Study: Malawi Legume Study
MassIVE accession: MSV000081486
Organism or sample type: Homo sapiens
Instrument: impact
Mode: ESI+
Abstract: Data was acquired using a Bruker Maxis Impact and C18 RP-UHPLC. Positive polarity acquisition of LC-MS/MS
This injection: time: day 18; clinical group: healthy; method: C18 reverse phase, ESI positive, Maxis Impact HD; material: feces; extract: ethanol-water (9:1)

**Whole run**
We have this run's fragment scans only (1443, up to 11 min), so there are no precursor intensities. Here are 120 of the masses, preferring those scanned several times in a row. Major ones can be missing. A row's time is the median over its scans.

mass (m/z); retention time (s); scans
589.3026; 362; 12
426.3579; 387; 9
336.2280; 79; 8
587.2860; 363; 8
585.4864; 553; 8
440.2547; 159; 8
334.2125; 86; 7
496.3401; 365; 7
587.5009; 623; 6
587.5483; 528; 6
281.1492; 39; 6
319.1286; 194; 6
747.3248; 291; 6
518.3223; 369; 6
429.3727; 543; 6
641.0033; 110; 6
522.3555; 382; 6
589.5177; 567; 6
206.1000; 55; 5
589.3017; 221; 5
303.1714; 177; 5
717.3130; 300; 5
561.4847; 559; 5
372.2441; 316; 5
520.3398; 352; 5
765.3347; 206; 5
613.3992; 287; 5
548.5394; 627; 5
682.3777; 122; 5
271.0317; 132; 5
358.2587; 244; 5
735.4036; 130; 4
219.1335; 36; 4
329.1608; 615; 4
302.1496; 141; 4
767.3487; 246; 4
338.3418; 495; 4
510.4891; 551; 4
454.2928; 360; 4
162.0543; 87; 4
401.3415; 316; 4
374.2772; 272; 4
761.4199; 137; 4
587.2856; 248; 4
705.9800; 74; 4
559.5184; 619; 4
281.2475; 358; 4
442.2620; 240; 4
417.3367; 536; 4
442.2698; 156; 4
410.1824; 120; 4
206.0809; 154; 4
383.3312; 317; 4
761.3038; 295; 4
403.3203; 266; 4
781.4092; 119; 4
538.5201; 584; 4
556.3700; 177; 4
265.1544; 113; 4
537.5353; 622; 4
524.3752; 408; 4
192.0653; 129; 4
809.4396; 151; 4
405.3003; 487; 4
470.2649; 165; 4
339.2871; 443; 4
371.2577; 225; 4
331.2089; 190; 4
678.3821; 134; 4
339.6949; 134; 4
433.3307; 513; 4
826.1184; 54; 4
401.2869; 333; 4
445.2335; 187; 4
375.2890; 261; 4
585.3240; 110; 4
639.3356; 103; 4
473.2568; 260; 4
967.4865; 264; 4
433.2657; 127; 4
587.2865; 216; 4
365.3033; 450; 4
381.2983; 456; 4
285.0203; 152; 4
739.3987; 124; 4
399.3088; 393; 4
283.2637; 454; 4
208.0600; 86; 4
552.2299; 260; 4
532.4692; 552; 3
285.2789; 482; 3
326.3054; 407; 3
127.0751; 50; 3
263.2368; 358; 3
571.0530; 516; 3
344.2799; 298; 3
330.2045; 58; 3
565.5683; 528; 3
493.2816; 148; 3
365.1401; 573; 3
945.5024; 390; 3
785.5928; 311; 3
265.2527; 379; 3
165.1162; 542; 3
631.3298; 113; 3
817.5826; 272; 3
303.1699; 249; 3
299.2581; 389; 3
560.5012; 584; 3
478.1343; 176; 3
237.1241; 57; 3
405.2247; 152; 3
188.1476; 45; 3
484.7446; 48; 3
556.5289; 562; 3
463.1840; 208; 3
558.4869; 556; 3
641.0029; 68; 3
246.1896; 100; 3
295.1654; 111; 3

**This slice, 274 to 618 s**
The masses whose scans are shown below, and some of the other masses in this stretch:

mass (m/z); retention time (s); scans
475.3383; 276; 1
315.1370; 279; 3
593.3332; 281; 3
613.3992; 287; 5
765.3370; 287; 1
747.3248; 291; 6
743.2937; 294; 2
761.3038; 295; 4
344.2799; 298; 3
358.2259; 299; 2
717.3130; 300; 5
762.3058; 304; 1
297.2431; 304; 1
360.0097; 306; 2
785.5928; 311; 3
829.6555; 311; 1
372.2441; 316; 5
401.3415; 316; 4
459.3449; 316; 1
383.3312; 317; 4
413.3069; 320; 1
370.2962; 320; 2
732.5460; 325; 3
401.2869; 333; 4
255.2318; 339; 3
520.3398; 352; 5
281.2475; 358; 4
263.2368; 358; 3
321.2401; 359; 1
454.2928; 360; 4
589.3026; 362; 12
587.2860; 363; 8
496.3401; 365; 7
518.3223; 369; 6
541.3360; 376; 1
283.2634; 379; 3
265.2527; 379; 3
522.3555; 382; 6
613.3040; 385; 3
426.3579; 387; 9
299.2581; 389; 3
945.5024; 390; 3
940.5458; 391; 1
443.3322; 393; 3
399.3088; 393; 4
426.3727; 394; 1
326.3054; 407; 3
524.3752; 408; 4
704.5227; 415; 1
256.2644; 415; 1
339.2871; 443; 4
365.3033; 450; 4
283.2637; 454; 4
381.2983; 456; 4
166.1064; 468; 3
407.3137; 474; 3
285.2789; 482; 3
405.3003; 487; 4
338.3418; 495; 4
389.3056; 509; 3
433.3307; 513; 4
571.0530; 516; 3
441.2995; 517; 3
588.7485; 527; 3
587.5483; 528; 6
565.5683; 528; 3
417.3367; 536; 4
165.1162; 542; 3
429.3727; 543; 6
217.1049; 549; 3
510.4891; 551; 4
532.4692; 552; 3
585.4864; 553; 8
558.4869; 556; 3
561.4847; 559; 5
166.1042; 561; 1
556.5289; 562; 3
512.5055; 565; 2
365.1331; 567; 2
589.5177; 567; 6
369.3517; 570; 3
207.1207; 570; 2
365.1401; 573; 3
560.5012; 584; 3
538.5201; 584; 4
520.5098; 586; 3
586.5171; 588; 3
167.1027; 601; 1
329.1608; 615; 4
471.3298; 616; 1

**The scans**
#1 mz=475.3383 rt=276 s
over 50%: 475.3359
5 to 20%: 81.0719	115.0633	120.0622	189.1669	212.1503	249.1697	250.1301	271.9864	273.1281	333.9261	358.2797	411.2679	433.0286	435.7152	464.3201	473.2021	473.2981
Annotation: Tentative composition C27H48NaO5+. This ion alone may not settle the call.

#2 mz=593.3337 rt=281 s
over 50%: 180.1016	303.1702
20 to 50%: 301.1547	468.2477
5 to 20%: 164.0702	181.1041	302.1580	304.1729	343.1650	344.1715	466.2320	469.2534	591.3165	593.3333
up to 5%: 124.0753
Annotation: Ion C33H45N4O6+, likely [M+H]+ of C33H44N4O6; structure open. (p = 0.99).
Possible structures for C33H44N4O6 [M+H]+ (probability): Urobilinogen, CCC1=C(C)C(Cc2[nH]c(Cc3[nH]c(CC4NC(=O)C(C)=C4CC)c(C)c3CCC(=O)O)c(CCC(=O)O)c2C)NC1=O 0.47 | CCC1=C(C)C(Cc2[nH]c(Cc3[nH]c(CC4NC(=O)C(CC)=C4C)c(C)c3CCC(=O)O)c(CCC(=O)O)c2C)NC1=O 0.14 | none of these 0.39
Peak assignments: 124.0753: C7H10NO+ | 164.0702: C9H10NO2+ | 180.1016: C10H14NO2+ | 301.1547: C17H21N2O3+ | 303.1702: C17H23N2O3+ | 343.1650: C19H23N2O4+ | 344.1715: C19H24N2O4+• | 466.2320: C26H32N3O5+ | 468.2477: C26H34N3O5+ | 593.3333: precursor

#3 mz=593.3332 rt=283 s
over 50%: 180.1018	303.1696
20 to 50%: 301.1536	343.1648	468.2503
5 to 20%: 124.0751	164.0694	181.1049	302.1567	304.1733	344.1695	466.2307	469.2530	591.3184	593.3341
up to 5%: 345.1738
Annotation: Ion C33H45N4O6+, likely [M+H]+ of C33H44N4O6; structure open. (p = 0.99).
Possible structures for C33H44N4O6 [M+H]+ (probability): Urobilinogen, CCC1=C(C)C(Cc2[nH]c(Cc3[nH]c(CC4NC(=O)C(C)=C4CC)c(C)c3CCC(=O)O)c(CCC(=O)O)c2C)NC1=O 0.47 | CCC1=C(C)C(Cc2[nH]c(Cc3[nH]c(CC4NC(=O)C(CC)=C4C)c(C)c3CCC(=O)O)c(CCC(=O)O)c2C)NC1=O 0.14 | none of these 0.39
Peak assignments: 124.0751: C7H10NO+ | 164.0694: C9H10NO2+ | 180.1018: C10H14NO2+ | 301.1536: C17H21N2O3+ | 303.1696: C17H23N2O3+ | 343.1648: C19H23N2O4+ | 468.2503: C28H36O6+• | 593.3341: precursor

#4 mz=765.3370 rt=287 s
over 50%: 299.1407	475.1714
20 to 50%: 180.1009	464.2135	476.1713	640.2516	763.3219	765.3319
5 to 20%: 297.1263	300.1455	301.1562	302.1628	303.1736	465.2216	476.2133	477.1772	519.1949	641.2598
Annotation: Ion C39H49N4O12+, likely [M+H]+ of C39H48N4O12; structure open. (p = 0.74).
Peak assignments: 180.1009: C10H14NO2+ | 297.1263: C22H17O+ | 299.1407: C20H17N3+• | 301.1562: C20H19N3+• | 303.1736: C22H23O+ | 464.2135: C23H32N2O8+• | 465.2216: C23H33N2O8+ | 475.1714: C23H27N2O9+ | 519.1949: C25H31N2O10+ | 640.2516: C37H38NO9+ | 765.3319: precursor

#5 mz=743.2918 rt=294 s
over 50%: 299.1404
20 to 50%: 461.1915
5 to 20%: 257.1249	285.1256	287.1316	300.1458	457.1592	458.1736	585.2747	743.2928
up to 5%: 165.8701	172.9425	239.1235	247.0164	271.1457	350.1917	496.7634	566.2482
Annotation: Tentative composition C39H43N4O11+. (p = 0.74).
Peak assignments: 299.1404: C20H17N3+• | 457.1592: C23H25N2O8+ | 458.1736: C31H24NO3+ | 461.1915: C23H29N2O8+ | 566.2482: C30H36N3O8+ | 743.2928: precursor

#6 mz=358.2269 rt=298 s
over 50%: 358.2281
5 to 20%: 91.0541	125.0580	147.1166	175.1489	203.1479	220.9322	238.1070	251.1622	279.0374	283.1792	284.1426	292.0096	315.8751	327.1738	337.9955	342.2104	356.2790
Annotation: Tentative composition C24H28N3+. A better scan would help confirm this.

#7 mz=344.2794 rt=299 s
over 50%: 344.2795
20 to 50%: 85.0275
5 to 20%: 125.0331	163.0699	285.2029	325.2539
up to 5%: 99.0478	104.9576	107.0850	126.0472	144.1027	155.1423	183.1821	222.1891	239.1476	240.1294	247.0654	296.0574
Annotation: Composition C19H38NO4+; not identified further. (p = 0.98). Class: Fatty Acyls.
Peak assignments: 85.0275: C4H5O2+ | 107.0850: C8H11+ | 155.1423: C10H19O+ | 344.2795: precursor

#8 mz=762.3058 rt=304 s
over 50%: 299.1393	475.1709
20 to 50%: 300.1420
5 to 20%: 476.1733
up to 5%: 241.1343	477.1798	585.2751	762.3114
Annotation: Tentative composition C39H45N4O12+. What was isolated is the M+1 isotope of that ion. (p = 0.84)

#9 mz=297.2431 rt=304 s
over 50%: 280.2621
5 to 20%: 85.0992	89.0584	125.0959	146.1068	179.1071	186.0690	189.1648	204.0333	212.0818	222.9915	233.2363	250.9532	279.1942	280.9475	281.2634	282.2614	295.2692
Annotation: Tentative composition C18H33O3+. A better scan would help confirm this. Much of the strong signal is not assigned to this ion.

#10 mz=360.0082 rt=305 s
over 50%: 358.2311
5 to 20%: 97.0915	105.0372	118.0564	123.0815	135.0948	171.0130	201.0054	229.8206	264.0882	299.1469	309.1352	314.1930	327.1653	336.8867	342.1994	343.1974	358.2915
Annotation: Tentative composition C13H11N3NaO4S2+. Much of the strong signal is not assigned to this ion.

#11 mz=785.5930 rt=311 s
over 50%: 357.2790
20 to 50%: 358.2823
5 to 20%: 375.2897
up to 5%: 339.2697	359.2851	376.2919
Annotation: Composition C48H81O8+; not identified further. (p = 1.00). Class: Steroids and steroid derivatives.
Peak assignments: 357.2790: C24H37O2+ | 375.2897: C24H39O3+

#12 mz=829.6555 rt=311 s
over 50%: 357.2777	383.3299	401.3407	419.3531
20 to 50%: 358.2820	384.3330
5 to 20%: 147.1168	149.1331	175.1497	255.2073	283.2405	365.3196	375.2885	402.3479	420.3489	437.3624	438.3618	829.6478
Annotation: Low-mass fragments fit 147.1168 C11H15+. No confident formula. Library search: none.

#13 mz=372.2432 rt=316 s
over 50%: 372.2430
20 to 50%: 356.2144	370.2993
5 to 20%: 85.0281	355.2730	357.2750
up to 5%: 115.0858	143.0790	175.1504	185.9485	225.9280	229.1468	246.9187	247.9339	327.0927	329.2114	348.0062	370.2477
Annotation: Composition C25H30N3+; not identified further. A better scan would help confirm this.

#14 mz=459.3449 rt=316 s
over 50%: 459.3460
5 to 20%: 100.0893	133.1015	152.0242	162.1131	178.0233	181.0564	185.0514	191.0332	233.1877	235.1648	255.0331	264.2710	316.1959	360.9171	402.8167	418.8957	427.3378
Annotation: Tentative composition C29H47O4+. A better scan would help confirm this.

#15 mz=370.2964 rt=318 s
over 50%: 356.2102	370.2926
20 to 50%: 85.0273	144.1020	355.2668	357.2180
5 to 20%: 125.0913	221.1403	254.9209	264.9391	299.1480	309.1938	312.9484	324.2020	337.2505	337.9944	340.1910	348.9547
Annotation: Level 3: CAR 14:1 | C21H39NO4 | [M+H]+. Double-bond position and branching are not determined.
Peak assignments: 85.0273: C4H5O2+ | 144.1020: C7H14NO2+ | 370.2926: precursor

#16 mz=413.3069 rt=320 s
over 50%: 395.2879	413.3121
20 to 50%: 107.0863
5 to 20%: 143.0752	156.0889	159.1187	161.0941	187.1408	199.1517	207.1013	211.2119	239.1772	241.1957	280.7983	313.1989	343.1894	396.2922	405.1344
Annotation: No confident formula. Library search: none.

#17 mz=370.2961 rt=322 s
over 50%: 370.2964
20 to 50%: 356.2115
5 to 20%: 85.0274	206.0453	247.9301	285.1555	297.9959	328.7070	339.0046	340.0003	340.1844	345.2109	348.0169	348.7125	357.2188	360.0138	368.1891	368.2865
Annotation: Tentative composition C21H40NO4+. A better scan would help confirm this.

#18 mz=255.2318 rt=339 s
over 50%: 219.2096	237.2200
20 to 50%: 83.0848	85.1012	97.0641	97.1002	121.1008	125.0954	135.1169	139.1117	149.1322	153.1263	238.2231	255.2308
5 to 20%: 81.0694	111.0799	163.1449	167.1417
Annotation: Composition C16H31O2+; not identified further. (p = 1.00).
Peak assignments: 81.0694: C6H9+ | 83.0848: C6H11+ | 85.1012: C6H13+ | 97.0641: C6H9O+ | 97.1002: C7H13+ | 111.0799: C7H11O+ | 121.1008: C9H13+ | 125.0954: C8H13O+ | 135.1169: C10H15+ | 139.1117: C9H15O+ | 153.1263: C10H17O+ | 167.1417: C11H19O+ | 219.2096: C16H27+ | 237.2200: C16H29O+ | 255.2308: precursor

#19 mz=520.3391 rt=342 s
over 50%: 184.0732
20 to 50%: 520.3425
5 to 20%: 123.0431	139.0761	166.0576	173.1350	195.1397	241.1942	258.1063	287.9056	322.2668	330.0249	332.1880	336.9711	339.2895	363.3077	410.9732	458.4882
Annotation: [M+H]+ of LPC 18:2, C26H50NO7P (rule-based lipid annotation).
Peak assignments: 123.0431: C7H7O2+ | 184.0732: C5H15NO4P+ | 241.1942: C18H25+ | 339.2895: C21H39O3+ | 520.3425: precursor

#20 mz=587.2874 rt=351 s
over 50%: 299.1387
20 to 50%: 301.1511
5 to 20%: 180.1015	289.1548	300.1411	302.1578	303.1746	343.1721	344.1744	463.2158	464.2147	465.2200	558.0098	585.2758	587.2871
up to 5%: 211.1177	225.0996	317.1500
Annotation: Ion C33H39N4O6+, likely [M+H]+ of C33H38N4O6; structure open. (p = 0.91).
Peak assignments: 180.1015: C10H14NO2+ | 289.1548: C16H21N2O3+ | 299.1387: C17H19N2O3+ | 301.1511: C14H23NO6+• | 303.1746: C22H23O+ | 343.1721: C15H25N3O6+• | 587.2871: precursor

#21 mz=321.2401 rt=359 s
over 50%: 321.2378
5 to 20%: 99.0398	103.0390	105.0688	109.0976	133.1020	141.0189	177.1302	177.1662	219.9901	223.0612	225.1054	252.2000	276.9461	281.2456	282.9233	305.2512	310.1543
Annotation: Tentative composition C18H34NaO3+. A better scan would help confirm this.

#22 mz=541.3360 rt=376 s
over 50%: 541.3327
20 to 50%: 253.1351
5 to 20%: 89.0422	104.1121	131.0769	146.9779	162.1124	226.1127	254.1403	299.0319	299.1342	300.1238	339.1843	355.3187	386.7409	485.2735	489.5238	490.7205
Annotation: Losses from the precursor: C4H8 to 485.2735. Low-mass fragments fit 162.1124 C7H16NO3+. No confident formula. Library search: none.

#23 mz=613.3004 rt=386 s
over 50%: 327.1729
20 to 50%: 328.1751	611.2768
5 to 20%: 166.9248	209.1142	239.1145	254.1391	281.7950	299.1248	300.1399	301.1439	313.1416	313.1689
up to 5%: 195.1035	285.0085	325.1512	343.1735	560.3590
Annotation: Tentative composition C35H41N4O6+. A better scan would help confirm this. (p = 0.78).
Possible structures for C35H40N4O6 [M+H]+ (probability): C=CC1=C(C)C(=C(C)c2[nH]c(C(C)c3[nH]c(C=C4NC(=O)C(C)=C4C=C)c(C)c3CCC(=O)O)c(CCC(=O)O)c2C)NC1=O 0.10 | C=CC1=C(C)C(=Cc2[nH]c(Cc3[nH]c(C=C4NC(=O)C(C)=C4C=C)c(C)c3CCC(=O)OC)c(CCC(=O)OC)c2C)NC1=O 0.05 | none of these 0.85
Peak assignments: 254.1391: C13H20NO4+ | 301.1439: C19H17N4+ | 313.1689: C22H21N2+ | 327.1729: C24H23O+

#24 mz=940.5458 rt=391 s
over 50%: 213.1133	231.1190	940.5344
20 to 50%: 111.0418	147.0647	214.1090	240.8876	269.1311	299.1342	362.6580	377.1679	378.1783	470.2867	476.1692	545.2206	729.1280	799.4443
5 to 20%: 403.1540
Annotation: Tentative composition C45H82NO19+. A better scan would help confirm this.

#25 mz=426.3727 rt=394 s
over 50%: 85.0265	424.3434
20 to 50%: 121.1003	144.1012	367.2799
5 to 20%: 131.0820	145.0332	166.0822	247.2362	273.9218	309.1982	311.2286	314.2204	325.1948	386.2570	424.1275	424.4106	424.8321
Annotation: Low-mass fragments fit 144.1012 C7H14NO2+, 121.1003 C9H13+. No confident formula. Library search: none.

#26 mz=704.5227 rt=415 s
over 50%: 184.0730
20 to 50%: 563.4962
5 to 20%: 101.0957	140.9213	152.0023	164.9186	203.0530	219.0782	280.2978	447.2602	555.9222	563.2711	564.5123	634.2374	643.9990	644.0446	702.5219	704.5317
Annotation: Tentative composition C38H75NO8P+. (p = 0.83). Class: Glycerophospholipids.
Peak assignments: 101.0957: C6H13O+ | 184.0730: C5H15NO4P+ | 219.0782: C9H16O4P+

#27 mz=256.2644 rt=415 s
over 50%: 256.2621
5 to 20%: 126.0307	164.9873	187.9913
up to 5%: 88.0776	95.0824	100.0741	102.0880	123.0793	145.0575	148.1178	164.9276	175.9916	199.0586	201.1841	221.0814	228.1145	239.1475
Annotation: Tentative composition C16H34NO+. A better scan would help confirm this.

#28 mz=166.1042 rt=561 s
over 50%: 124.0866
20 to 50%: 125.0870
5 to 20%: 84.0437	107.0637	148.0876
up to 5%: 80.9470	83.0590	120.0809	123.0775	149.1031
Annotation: No confident formula. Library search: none.

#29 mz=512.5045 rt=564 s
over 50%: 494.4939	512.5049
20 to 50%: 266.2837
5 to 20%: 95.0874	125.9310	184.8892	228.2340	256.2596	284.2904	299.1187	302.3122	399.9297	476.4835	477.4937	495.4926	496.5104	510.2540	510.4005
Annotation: Composition C32H66NO3+; not identified further.

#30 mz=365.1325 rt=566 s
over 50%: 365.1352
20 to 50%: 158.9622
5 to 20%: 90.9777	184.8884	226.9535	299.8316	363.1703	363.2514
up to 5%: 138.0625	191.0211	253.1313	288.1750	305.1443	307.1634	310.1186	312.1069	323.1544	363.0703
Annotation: No confident formula. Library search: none.

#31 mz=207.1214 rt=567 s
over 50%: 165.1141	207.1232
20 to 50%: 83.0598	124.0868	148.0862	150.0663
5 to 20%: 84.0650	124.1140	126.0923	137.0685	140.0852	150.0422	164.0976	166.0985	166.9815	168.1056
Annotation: Low-mass fragments fit 148.0862 C8H10N3+, 124.0868 C6H10N3+, 83.0598 C4H7N2+. No confident formula. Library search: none.

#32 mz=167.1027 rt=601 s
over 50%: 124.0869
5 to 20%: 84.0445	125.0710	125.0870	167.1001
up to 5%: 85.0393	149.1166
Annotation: Low-mass fragments fit 124.0869 C6H10N3+. No confident formula. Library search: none.

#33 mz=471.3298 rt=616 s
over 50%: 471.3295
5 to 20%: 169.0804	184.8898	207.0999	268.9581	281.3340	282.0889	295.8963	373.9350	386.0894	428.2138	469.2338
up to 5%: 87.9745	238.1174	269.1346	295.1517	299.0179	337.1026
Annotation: No confident formula. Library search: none.

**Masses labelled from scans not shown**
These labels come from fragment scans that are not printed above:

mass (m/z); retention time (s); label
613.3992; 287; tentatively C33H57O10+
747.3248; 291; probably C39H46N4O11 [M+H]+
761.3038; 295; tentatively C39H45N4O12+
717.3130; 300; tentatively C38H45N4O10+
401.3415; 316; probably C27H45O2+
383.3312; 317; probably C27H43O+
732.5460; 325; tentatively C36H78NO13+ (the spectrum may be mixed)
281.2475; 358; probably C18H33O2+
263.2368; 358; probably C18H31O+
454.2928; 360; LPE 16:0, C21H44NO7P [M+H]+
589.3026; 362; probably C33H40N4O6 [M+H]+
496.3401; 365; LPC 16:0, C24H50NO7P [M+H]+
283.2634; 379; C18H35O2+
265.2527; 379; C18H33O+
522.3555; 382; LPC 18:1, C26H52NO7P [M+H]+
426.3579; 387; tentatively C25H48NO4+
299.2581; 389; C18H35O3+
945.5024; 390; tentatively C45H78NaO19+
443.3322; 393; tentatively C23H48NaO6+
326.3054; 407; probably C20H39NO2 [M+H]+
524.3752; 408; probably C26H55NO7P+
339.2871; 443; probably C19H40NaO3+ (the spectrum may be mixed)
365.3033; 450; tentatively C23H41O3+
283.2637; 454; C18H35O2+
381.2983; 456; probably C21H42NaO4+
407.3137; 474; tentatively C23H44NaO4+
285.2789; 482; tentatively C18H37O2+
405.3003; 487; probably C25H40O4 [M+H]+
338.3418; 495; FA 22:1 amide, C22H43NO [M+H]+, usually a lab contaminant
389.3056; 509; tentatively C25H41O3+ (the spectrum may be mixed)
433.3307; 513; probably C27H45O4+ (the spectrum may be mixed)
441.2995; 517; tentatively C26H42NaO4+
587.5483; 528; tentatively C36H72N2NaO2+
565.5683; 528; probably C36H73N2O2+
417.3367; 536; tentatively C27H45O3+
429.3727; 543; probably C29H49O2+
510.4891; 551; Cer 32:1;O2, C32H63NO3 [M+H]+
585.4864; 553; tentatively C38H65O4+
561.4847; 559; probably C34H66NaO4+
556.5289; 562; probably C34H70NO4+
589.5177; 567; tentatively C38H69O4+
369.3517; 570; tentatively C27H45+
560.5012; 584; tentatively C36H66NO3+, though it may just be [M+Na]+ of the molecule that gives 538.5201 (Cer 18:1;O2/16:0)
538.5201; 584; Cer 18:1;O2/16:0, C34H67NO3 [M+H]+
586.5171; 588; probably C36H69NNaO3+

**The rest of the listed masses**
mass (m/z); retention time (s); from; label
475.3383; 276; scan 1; tentatively C27H48NaO5+
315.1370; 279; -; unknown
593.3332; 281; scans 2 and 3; probably C33H44N4O6 [M+H]+
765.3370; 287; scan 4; probably C39H48N4O12 [M+H]+
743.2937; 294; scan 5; tentatively C39H43N4O11+
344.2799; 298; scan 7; C19H38NO4+
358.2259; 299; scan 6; tentatively C24H28N3+
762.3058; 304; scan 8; perhaps an isotope peak of C39H45N4O12+
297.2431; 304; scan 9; tentatively C18H33O3+ (the spectrum may be mixed)
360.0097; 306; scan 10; tentatively C13H11N3NaO4S2+ (the spectrum may be mixed)
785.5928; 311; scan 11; C48H81O8+
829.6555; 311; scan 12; unknown
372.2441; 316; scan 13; probably C25H30N3+
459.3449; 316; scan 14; tentatively C29H47O4+
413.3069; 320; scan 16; unknown
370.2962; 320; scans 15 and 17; CAR 14:1, C21H39NO4 [M+H]+
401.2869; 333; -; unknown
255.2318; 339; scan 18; C16H31O2+
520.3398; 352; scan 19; LPC 18:2, C26H50NO7P [M+H]+
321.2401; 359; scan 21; tentatively C18H34NaO3+
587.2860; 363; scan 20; probably C33H38N4O6 [M+H]+
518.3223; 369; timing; probably [M+Na]+ of the molecule that gives 496.3401 (LPC 16:0)
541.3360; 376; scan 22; unknown
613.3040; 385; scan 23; tentatively C35H41N4O6+
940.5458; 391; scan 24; tentatively C45H82NO19+
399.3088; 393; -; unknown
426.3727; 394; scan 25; unknown
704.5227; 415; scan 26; tentatively C38H75NO8P+
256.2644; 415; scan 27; tentatively C16H34NO+
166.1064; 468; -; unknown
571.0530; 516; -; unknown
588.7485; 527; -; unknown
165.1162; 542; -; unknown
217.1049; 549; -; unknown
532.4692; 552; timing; probably [M+Na]+ of the molecule that gives 510.4891 (Cer 32:1;O2)
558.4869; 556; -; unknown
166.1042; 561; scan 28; unknown
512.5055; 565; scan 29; probably C32H66NO3+
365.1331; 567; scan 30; unknown
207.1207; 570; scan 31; unknown
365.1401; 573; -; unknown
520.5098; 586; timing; probably [M+H-H2O]+ of the molecule that gives 538.5201 (Cer 18:1;O2/16:0)
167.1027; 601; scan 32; unknown
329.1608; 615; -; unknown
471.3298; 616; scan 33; unknown

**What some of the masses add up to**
- At 365 s, 2 masses probably come from one molecule, LPC 16:0 (C24H50NO7P): 496.3401 [M+H]+ and 518.3223 [M+Na]+.
- At 551 s, 2 masses probably come from one molecule, Cer 32:1;O2 (C32H63NO3): 510.4891 [M+H]+ and 532.4692 [M+Na]+.
- At 584 s, 2 masses probably come from one molecule, Cer 18:1;O2/16:0 (C34H67NO3): 538.5201 [M+H]+ and 520.5098 [M+H-H2O]+.